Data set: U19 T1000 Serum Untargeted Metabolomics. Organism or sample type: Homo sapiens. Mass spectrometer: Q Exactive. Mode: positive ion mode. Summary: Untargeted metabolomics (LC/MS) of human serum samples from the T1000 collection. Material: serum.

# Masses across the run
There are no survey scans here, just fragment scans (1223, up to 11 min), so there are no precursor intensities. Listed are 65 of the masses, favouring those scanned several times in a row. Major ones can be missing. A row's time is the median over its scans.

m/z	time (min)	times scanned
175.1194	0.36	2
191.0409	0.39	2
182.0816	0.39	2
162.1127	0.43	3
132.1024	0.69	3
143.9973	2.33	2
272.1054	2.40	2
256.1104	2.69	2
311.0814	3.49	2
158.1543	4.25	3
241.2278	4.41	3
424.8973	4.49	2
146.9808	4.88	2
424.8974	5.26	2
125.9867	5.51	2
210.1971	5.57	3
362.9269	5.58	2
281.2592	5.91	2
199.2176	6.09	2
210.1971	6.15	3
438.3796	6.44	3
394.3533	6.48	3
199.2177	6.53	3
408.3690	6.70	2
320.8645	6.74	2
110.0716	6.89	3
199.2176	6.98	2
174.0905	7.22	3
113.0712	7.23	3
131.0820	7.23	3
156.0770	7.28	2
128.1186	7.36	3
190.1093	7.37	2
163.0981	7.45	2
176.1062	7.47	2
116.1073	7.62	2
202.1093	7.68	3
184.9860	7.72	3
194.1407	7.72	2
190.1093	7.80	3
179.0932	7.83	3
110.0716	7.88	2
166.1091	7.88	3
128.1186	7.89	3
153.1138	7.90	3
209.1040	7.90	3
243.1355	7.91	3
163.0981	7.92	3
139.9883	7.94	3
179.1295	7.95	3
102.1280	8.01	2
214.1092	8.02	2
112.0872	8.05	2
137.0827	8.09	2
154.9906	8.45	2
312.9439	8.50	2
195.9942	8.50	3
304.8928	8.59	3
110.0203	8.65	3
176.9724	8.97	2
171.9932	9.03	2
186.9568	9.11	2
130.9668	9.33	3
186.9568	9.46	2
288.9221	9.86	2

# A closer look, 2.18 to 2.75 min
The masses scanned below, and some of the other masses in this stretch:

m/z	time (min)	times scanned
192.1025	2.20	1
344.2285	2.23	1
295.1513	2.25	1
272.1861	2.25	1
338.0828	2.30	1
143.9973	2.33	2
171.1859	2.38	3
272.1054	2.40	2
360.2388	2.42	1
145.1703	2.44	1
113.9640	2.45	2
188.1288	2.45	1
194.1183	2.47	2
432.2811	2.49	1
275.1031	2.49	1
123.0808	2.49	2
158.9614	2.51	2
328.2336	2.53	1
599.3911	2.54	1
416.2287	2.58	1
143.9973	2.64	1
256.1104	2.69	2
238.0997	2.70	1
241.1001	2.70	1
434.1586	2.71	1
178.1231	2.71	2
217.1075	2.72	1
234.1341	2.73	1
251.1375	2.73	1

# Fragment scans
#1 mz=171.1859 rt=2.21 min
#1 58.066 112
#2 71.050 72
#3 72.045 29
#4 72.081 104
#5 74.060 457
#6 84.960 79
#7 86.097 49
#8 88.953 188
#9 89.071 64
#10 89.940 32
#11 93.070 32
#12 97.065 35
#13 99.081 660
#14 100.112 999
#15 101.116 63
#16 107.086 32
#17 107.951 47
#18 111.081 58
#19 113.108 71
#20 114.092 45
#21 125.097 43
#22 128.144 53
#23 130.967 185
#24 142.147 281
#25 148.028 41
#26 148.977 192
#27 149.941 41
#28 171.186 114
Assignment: Ion C10H23N2+, likely [M+H]+ of C10H22N2; structure open. Much of the strong signal is not assigned to this ion.

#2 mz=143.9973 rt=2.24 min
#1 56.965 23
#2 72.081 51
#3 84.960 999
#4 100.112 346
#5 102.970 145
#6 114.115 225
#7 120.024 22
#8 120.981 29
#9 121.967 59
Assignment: No annotation.

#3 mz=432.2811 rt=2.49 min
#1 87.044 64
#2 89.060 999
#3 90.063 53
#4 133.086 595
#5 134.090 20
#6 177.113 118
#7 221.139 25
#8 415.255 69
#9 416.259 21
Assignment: Likely Nonaethylene glycol, OCCOCCOCCOCCOCCOCCOCCOCCOCCO (C18H38O10, [M+NH4]+). Class: Organooxygen compounds.
Peak formulas, by exact mass: 87.044: C4H7O2+; 89.060: C4H9O2+ (*CCOCCO); 133.086: C6H13O3+ (*CCOCCOCCO); 177.113: C8H17O4+ (*CCOCCOCCOCCO); 415.255: C18H39O10+
Ranked candidates for C18H38O10 [M+NH4]+: Nonaethylene glycol, OCCOCCOCCOCCOCCOCCOCCOCCOCCO (87%); not listed (13%)

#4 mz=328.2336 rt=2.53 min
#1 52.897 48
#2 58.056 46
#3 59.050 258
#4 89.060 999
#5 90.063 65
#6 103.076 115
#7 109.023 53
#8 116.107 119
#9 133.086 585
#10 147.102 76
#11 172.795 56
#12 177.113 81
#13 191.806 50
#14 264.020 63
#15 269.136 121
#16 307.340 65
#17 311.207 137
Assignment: [M+NH4]+ of C14H30O7; best candidate, uncertain: COCCOCCOCCOCCOCCOCCOC. Class: Organooxygen compounds.
Peak formulas, by exact mass: 59.050: C3H7O+; 89.060: C4H9O2+; 103.076: C5H11O2+; 133.086: C6H13O3+; 147.102: C7H15O3+; 177.113: C8H17O4+; 311.207: C14H31O7+
Ranked candidates for C14H30O7 [M+NH4]+: COCCOCCOCCOCCOCCOCCOC (59%); not listed (41%)

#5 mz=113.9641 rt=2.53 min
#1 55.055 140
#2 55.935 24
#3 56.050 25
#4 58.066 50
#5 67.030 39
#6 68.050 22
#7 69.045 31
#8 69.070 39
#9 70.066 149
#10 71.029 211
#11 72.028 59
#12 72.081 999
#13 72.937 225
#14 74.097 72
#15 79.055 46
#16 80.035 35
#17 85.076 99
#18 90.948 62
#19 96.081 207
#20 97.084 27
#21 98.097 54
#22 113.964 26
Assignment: No annotation.

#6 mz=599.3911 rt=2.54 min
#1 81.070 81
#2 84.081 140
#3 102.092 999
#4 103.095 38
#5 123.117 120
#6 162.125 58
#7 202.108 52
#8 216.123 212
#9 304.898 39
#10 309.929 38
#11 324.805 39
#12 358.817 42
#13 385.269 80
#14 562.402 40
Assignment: Small ions: 123.117 C9H15+, 102.092 C5H12NO+, 84.081 C5H10N+, 81.070 C6H9+. Tentative formulas, best first: C31H55N2O9+, score 0.41.

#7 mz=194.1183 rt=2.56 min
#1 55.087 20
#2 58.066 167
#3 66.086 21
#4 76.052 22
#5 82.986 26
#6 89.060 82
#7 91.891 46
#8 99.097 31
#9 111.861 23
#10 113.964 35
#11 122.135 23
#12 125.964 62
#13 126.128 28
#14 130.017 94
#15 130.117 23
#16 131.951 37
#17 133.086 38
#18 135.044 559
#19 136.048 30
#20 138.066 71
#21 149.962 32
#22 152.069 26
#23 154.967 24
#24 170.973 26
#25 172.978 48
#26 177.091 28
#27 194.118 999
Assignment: Best ion formula, uncertain: C11H16NO2+.
Peak formulas, by exact mass: 58.066: C3H8N+; 135.044: C8H7O2+; 177.091: C11H13O2+; 194.118: C11H16NO2+ (precursor)
Ranked candidates for C11H16NO2 [M]+: (3-carboxyphenyl)methyl-trimethylazanium, C[N+](C)(C)Cc1cccc(C(=O)O)c1 (39%); (4-carboxyphenyl)methyl-trimethylazanium, C[N+](C)(C)Cc1ccc(C(=O)O)cc1 (5%); not listed (56%)

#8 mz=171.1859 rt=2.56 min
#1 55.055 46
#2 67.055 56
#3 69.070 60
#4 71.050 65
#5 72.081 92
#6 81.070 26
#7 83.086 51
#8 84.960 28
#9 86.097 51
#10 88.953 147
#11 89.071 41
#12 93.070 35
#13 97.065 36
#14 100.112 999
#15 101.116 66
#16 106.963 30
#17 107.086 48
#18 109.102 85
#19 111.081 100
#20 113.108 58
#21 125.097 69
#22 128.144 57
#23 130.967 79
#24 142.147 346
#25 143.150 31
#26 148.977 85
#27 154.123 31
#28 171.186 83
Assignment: Ion C10H23N2+, likely [M+H]+ of C10H22N2; structure open.
Peak formulas, by exact mass: 55.055: C4H7+; 67.055: C5H7+; 69.070: C5H9+; 72.081: C4H10N+; 83.086: C6H11+; 86.097: C5H12N+; 100.112: C6H14N+; 113.108: C6H13N2+; 128.144: C8H18N+; 171.186: C10H23N2+ (precursor)

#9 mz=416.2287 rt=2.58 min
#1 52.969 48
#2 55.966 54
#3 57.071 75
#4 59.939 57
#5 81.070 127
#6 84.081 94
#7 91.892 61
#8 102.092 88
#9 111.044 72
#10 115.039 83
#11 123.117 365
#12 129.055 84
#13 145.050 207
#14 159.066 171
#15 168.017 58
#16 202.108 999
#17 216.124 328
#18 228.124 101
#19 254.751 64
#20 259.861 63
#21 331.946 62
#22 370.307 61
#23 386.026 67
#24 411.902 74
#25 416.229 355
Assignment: Ion C20H34NO8+, likely [M+H]+ of C20H33NO8; structure open.
Peak formulas, by exact mass: 57.071: C4H9+; 81.070: C6H9+; 84.081: C5H10N+; 102.092: C5H12NO+; 111.044: C6H7O2+; 115.039: C5H7O3+; 123.117: C9H15+; 129.055: C6H9O3+; 145.050: C6H9O4+; 159.066: C7H11O4+; 202.108: C9H16NO4+; 216.124: C10H18NO4+; 228.124: C11H18NO4+; 416.229: C20H34NO8+ (precursor)

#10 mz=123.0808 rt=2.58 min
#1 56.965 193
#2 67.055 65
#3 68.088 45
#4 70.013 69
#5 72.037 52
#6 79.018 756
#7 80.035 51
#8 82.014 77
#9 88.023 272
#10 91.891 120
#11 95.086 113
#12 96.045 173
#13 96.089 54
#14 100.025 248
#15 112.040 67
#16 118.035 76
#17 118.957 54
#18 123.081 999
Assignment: Ion C8H11O+, likely [M+H]+ of C8H10O; structure open.

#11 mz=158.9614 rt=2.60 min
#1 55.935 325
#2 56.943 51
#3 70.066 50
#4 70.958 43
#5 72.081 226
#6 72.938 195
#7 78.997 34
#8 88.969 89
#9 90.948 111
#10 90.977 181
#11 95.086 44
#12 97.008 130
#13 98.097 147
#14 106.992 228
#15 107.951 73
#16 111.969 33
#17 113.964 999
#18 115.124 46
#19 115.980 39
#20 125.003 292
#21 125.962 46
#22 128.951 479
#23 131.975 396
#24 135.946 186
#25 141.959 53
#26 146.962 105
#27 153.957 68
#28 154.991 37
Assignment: Likely salt cluster ion.

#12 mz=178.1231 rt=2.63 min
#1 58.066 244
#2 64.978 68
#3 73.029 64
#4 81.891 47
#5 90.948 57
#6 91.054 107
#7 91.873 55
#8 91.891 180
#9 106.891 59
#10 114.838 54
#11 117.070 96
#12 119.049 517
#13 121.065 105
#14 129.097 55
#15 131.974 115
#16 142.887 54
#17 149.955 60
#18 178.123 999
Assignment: Ion C11H16NO+, likely [M+H]+ of C11H15NO; structure open. This scan alone may not settle the call.
Peak formulas, by exact mass: 58.066: C3H8N+; 91.054: C7H7+; 117.070: C9H9+; 119.049: C8H7O+; 121.065: C8H9O+; 178.123: C11H16NO+ (precursor)

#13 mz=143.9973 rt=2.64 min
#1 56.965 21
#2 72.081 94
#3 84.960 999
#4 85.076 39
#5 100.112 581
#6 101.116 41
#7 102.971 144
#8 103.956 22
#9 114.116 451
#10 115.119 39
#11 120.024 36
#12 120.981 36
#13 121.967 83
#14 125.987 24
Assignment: No confident match or formula.

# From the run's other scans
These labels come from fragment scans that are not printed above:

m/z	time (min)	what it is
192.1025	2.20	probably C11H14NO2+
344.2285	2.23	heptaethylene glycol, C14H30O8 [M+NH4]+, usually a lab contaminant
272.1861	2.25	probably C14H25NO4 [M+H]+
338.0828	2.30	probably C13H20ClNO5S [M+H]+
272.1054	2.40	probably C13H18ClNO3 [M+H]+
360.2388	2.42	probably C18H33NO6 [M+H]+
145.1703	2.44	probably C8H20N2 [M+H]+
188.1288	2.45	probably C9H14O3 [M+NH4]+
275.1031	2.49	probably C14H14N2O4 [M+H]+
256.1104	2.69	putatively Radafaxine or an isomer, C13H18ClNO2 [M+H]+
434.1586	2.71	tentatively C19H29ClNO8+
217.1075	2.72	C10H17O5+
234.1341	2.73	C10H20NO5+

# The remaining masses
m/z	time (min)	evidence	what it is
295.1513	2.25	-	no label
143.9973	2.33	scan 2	no label
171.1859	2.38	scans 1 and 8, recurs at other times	probably C10H22N2 [M+H]+ (the spectrum may be mixed) (perhaps background, or a peak's tail)
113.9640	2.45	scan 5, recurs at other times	no label (perhaps background, or a peak's tail)
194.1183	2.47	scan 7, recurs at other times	tentatively C11H16NO2+ (perhaps background, or a peak's tail)
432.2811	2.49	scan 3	likely Nonaethylene glycol, C18H38O10 [M+NH4]+, usually a lab contaminant
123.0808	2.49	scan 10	probably C8H10O [M+H]+
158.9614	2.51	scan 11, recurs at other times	probably a salt cluster ion (perhaps background, or a peak's tail)
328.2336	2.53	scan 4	tentatively COCCOCCOCCOCCOCCOCCOC, C14H30O7 [M+NH4]+, usually a lab contaminant
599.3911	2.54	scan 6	no label
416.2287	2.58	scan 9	probably C20H33NO8 [M+H]+
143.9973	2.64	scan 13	no label
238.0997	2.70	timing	probably [M+H-H2O]+ of the molecule that gives 256.1104 (putatively Radafaxine or an isomer)
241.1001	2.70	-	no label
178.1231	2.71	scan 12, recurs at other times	probably C11H15NO [M+H]+ (perhaps background, or a peak's tail)
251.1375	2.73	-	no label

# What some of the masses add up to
- At 2.69 min, 2 masses probably come from one molecule, putatively Radafaxine or an isomer (C13H18ClNO2): 256.1104 [M+H]+ and 238.0997 [M+H-H2O]+.